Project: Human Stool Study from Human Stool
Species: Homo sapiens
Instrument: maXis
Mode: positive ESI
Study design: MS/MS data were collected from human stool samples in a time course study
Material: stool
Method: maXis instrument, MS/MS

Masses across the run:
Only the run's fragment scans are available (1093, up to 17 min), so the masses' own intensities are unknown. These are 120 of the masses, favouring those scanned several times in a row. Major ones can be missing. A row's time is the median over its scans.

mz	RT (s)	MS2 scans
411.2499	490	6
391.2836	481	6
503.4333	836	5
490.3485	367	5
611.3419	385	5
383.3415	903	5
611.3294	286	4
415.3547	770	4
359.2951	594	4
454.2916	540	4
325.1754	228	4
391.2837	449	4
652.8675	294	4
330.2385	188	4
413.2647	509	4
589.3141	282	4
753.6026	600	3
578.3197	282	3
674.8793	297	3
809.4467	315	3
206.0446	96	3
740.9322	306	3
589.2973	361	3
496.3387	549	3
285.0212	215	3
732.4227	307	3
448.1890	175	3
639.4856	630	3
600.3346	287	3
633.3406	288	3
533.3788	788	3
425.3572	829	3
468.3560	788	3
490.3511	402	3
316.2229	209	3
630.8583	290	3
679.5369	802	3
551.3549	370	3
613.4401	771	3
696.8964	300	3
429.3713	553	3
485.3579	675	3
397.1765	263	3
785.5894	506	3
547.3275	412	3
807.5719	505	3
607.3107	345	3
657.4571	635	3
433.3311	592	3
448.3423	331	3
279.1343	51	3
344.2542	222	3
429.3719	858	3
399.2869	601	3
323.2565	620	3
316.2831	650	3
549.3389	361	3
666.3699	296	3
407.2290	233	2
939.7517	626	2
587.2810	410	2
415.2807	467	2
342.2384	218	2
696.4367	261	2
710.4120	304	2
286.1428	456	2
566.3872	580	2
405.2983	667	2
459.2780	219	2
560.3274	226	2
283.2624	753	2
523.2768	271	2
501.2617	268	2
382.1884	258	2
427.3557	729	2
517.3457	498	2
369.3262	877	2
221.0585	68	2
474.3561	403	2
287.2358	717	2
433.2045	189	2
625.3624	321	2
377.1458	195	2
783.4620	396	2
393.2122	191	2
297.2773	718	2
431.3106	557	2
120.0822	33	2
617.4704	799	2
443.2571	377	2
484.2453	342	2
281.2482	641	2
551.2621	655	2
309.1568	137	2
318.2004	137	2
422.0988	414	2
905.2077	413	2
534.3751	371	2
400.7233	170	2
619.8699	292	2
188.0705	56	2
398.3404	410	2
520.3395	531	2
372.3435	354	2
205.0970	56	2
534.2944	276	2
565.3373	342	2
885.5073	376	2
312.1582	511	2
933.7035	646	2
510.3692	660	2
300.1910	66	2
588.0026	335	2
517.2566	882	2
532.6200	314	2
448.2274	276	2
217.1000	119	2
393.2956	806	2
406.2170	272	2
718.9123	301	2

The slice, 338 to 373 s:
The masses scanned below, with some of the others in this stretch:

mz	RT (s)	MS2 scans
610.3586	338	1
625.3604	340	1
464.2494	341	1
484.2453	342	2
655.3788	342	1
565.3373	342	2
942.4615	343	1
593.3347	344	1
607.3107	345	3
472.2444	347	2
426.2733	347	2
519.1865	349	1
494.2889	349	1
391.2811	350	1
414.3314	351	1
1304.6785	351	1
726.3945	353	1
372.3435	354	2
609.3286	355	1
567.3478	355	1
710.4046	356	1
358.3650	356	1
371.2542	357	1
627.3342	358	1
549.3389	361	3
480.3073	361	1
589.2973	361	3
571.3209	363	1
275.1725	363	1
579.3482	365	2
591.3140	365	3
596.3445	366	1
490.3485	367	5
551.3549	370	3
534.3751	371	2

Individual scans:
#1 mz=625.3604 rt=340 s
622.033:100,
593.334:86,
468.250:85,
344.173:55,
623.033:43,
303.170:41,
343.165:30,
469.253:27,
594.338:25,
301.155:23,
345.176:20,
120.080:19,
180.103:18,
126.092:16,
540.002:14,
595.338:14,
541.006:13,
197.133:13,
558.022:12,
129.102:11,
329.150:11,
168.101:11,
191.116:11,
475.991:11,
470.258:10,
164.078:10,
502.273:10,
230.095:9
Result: Likely formula C34H48N4O7 ([M+H]+, ion C34H49N4O7+). Confidence 0.89.
Assigned peaks: 120.080 C8H10N+; 126.092 C7H12NO+; 129.102 C6H13N2O+; 168.101 C9H14NO2+; 180.103 C10H14NO2+; 197.133 C15H17+; 230.095 C17H12N+; 301.155 C17H21N2O3+; 303.170 C17H23N2O3+; 329.150 C18H21N2O4+; 343.165 C19H23N2O4+; 468.250 C26H34N3O5+ (loss of C8H15NO2); 593.334 C33H45N4O6+ (loss of CH4O)

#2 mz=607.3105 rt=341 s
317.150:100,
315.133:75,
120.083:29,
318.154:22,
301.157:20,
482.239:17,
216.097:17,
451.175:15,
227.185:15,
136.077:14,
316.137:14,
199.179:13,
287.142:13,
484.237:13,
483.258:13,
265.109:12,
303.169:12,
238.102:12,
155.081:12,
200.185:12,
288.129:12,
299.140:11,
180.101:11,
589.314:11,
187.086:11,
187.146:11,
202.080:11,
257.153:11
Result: Likely formula C33H42N4O7 ([M+H]+, ion C33H43N4O7+). Confidence 0.81. Class: Tetrapyrroles and derivatives. A better scan would help confirm this.
Assigned peaks: 136.077 C8H10NO+; 155.081 C7H11N2O2+; 187.086 C11H11N2O+; 216.097 C8H14N3O4+; 299.140 C17H19N2O3+; 315.133 C17H19N2O4+; 317.150 C17H21N2O4+; 451.175 C26H27O7+ (loss of C7H16N4); 482.239 C27H34N2O6+•; 483.258 C26H35N4O5+ (loss of C7H8O2); 484.237 C30H32N2O4+•

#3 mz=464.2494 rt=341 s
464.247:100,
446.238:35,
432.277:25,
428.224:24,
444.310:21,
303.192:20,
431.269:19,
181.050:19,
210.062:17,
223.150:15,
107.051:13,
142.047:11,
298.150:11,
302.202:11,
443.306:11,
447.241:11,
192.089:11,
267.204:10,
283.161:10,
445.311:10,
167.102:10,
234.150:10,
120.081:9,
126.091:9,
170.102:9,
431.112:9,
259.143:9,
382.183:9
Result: Neutral losses: H2O to 446.238. By mass alone: 120.081 C8H10N+. Possible markers: 120.081 (phenylalanine immonium).

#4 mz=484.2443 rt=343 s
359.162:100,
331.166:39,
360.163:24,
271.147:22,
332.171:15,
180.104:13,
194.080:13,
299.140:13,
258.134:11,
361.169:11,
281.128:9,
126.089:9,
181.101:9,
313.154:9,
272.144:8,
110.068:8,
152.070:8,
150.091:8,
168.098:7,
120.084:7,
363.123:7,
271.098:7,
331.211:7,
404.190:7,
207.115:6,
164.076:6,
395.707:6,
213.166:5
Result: Tentative composition C26H34N3O6+. Confidence 0.66.
Assigned peaks: 150.091 C9H12NO+; 152.070 C8H10NO2+; 168.098 C4H14N3O4+; 181.101 C14H13+; 213.166 C16H21+; 258.134 C12H20NO5+; 271.098 C16H15O4+; 271.147 C21H19+; 272.144 C20H18N+; 281.128 C17H17N2O2+; 299.140 C17H19N2O3+ (loss of C9H15NO3); 313.154 C18H21N2O3+ (loss of C8H13NO3); 331.166 C18H23N2O4+ (loss of C8H11NO2); 359.162 C19H23N2O5+ (loss of C7H11NO)

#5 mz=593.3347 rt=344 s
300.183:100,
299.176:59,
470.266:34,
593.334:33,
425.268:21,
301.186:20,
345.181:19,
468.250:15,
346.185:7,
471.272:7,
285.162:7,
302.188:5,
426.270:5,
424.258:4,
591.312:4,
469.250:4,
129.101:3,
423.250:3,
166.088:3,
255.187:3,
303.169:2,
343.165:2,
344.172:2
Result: Likely formula C33H44N4O6 ([M+H]+, ion C33H45N4O6+). Confidence 0.94.
Assigned peaks: 285.162 C17H21N2O2+; 299.176 C18H23N2O2+; 345.181 C19H25N2O4+; 468.250 C26H34N3O5+ (loss of C7H11NO); 593.334 precursor
Candidates for C33H44N4O6 [M+H]+, with the chance of each: Urobilinogen, CCC1=C(C)C(Cc2[nH]c(Cc3[nH]c(CC4NC(=O)C(C)=C4CC)c(C)c3CCC(=O)O)c(CCC(=O)O)c2C)NC1=O 49%; CCC=C(C)C(Cc1[nH]c(C=C2N=C(CC3NC(=O)C(C)=C3CC)C(C)=C2CCC(=O)O)c(CCC(=O)O)c1C)NC=O 4%; not listed 47%

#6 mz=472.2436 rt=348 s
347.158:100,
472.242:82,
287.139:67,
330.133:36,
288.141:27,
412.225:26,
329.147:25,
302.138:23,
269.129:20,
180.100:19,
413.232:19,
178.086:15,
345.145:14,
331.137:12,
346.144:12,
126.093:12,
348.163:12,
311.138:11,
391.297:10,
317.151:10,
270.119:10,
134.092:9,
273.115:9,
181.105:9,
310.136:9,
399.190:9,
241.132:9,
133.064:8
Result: Likely formula C25H33N3O6 ([M+H]+, ion C25H34N3O6+). Confidence 0.86. Class: Tetrapyrroles and derivatives.
Assigned peaks: 126.093 C7H12NO+; 134.092 C4H12N3O2+; 178.086 C10H12NO2+; 269.129 C16H17N2O2+; 287.139 C16H19N2O3+ (loss of C9H15NO3); 302.138 C17H20NO4+ (loss of C8H14N2O2); 311.138 C18H19N2O3+ (loss of C7H15NO3); 317.151 C17H21N2O4+ (loss of C8H13NO2); 330.133 C18H20NO5+ (loss of C7H14N2O); 345.145 C18H21N2O5+ (loss of C7H13NO); 346.144 C22H20NO3+; 347.158 C18H23N2O5+ (loss of C7H11NO); 399.190 C22H27N2O5+ (loss of C3H7NO); 412.225 C23H30N3O4+ (loss of C2H4O2); 472.242 precursor

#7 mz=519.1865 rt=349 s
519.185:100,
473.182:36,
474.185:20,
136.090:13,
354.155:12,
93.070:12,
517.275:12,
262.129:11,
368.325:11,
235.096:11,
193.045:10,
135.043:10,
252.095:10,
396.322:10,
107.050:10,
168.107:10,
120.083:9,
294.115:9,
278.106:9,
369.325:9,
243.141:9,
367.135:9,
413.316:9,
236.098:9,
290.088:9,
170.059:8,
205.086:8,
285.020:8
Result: Neutral losses: CH2O2 to 473.182. By mass alone: 107.050 C7H7O+, 93.070 C7H9+.

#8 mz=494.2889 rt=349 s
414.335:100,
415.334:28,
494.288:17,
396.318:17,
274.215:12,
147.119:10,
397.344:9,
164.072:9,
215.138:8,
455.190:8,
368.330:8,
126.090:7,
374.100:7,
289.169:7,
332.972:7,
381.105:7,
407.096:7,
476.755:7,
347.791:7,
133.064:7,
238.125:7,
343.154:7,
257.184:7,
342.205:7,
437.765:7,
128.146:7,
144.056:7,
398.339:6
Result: Neutral losses: SO3 to 414.335.

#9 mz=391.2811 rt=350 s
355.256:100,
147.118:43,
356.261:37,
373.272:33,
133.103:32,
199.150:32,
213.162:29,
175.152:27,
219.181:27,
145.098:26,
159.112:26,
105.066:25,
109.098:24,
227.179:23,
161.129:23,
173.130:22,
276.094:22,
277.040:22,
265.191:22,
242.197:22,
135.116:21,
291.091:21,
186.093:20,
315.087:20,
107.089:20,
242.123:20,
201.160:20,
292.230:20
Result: Composition C24H39O4+; not identified further. A better scan would help confirm this. Some main peaks are unassigned, so the spectrum may be mixed.

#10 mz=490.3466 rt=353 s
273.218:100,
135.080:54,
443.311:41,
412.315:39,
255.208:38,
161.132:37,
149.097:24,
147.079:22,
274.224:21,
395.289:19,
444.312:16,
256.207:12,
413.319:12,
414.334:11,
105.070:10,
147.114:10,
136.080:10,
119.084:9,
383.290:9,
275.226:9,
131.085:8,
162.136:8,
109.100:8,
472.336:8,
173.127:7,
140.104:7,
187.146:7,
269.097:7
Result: By mass alone: 161.132 C12H17+, 131.085 C10H11+, 105.070 C8H9+.

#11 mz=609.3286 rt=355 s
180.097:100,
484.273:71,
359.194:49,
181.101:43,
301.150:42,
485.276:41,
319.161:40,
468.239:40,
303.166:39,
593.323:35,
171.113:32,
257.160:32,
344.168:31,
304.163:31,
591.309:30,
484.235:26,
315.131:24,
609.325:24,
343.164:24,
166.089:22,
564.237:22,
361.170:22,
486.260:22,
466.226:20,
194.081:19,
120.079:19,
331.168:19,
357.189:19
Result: Likely formula C33H44N4O7 ([M+H]+, ion C33H45N4O7+). Confidence 0.81. Class: Tetrapyrroles and derivatives. A better scan would help confirm this.
Assigned peaks: 171.113 C8H15N2O2+; 180.097 C5H14N3O4+; 194.081 C10H12NO3+; 257.160 C11H21N4O3+; 301.150 C12H21N4O5+; 303.166 C12H23N4O5+; 315.131 C12H19N4O6+; 319.161 C12H23N4O6+; 344.168 C14H24N4O6+•; 357.189 C16H27N3O6+•; 359.194 C15H27N4O6+; 361.170 C14H25N4O7+; 468.239 C27H34NO6+ (loss of C6H11N3O); 484.235 C27H34NO7+ (loss of C6H11N3); 485.276 C26H37N4O5+ (loss of C7H8O2); 486.260 C26H36N3O6+ (loss of C7H9NO); 609.325 precursor
Candidates for C33H44N4O7 [M+H]+, with the chance of each: CCC1=C(C)C(Cc2[nH]c(Cc3[nH]c(CC4NC(=O)C(C)=C4CCO)c(C)c3CCC(=O)O)c(CCC(=O)O)c2C)NC1=O 22%; CC=C1C(=O)NC(Cc2[nH]c(Cc3[nH]c(=CC4NC(=O)C(C)C4CC)c(=CO)c3CCC(=O)O)c(CCC(=O)O)c2C)C1C 3%; CCC1C(=O)NC(Cc2[nH]c(Cc3[nH]c(C=C4NC(=O)C(C)C4CC)c(C)c3CCC(=O)O)c(CCC(=O)O)c2C)C1=CO 3%; not listed 72%

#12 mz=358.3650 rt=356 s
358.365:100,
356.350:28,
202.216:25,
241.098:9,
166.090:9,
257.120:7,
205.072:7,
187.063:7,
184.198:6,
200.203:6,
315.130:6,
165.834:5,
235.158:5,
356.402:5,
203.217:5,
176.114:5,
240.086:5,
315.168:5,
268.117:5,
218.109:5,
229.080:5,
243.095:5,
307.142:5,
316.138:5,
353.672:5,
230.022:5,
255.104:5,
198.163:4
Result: No annotation.

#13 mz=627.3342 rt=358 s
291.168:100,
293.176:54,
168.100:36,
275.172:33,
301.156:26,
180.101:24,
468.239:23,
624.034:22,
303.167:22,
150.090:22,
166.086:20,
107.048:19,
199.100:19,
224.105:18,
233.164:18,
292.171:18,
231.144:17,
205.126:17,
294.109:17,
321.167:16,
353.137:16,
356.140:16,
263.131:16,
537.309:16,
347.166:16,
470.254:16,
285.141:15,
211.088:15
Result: Likely formula C33H46N4O8 ([M+H]+, ion C33H47N4O8+). Confidence 0.85. Class: Tetrapyrroles and derivatives. A better scan would help confirm this.
Assigned peaks: 107.048 C5H5N3+•; 150.090 C7H10N4+•; 166.086 C9H12NO2+; 168.100 C7H12N4O+•; 199.100 C13H13NO+•; 211.088 C13H11N2O+; 231.144 C9H19N4O3+; 233.164 C14H21N2O+; 275.172 C11H23N4O4+; 291.168 C11H23N4O5+; 294.109 C13H16N3O5+; 301.156 C17H21N2O3+; 303.167 C12H23N4O5+; 321.167 C13H25N2O7+; 347.166 C23H23O3+; 468.239 C27H34NO6+ (loss of C6H13N3O2); 470.254 C27H36NO6+ (loss of C6H11N3O2); 537.309 C30H41N4O5+ (loss of C3H6O3)

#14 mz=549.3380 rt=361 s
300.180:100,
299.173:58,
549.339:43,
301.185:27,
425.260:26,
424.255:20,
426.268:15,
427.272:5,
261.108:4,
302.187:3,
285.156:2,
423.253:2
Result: Tentative composition C32H43N4O4+. What was isolated is the M+2 isotope of that ion. Confidence 0.55.

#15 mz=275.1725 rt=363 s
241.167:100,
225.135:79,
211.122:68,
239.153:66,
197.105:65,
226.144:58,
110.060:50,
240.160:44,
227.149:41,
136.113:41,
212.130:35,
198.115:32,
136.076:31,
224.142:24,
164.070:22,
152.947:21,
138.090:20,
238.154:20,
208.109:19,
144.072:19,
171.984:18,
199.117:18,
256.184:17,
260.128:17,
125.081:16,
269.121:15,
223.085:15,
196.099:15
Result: Neutral losses: 2 H2O to 239.153. By mass alone: 136.113 C9H14N+.

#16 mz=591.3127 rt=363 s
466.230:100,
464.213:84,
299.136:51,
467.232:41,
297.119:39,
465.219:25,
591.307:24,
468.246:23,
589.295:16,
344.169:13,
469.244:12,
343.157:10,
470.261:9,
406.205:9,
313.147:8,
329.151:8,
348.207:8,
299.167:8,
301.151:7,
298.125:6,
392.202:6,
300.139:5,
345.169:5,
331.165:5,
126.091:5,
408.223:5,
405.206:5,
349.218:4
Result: Tentative composition C33H41N4O6+. What was isolated is the M+2 isotope of that ion. Confidence 0.63.

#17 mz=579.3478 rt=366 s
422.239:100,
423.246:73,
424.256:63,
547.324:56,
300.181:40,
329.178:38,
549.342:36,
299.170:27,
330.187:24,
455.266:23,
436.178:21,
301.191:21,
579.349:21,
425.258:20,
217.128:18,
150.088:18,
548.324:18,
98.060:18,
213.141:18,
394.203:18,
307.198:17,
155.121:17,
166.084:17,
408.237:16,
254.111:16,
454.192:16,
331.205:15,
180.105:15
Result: Neutral losses: CH2O to 549.342, CH4O to 547.324.

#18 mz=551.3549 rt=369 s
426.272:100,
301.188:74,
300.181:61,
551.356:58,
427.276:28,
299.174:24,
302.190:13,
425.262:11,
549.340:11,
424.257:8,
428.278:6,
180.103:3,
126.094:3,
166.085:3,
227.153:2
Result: Tentative composition C32H47N4O4+. Confidence 0.50.
Assigned peaks: 299.174 C13H23N4O4+; 300.181 C13H24N4O4+•; 301.188 C13H25N4O4+; 424.257 C25H34N3O3+ (loss of C7H13NO); 425.262 C29H33N2O+; 551.356 precursor

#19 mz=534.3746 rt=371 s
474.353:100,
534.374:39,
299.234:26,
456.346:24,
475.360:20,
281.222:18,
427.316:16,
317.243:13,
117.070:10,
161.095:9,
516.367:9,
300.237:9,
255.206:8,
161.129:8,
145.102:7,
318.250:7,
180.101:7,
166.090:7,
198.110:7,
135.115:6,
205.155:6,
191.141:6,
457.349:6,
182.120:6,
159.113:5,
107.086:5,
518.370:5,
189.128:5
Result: Tentative composition C31H52NO6+. A better scan would help confirm this.

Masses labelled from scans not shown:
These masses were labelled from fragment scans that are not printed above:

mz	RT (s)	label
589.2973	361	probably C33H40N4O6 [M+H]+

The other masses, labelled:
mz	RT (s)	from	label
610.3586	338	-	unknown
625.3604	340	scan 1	probably C34H48N4O7 [M+H]+
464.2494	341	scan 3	unknown
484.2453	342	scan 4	tentatively C26H34N3O6+
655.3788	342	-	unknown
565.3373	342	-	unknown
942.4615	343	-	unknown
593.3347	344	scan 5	probably C33H44N4O6 [M+H]+
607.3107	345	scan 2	probably C33H42N4O7 [M+H]+
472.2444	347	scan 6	probably C25H33N3O6 [M+H]+
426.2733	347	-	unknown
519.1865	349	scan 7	unknown
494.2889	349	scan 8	unknown
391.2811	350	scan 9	probably C24H39O4+ (the spectrum may be mixed)
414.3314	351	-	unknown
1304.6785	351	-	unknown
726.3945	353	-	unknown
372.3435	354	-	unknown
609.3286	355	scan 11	probably C33H44N4O7 [M+H]+
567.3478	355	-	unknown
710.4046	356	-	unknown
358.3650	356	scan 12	unknown
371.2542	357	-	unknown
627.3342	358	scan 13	probably C33H46N4O8 [M+H]+
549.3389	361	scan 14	perhaps an isotope peak of C32H43N4O4+
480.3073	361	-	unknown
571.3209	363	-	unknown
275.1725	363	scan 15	unknown
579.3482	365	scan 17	unknown
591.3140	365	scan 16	perhaps an isotope peak of C33H41N4O6+
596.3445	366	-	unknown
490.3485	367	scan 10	unknown
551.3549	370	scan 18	tentatively C32H47N4O4+
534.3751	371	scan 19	tentatively C31H52NO6+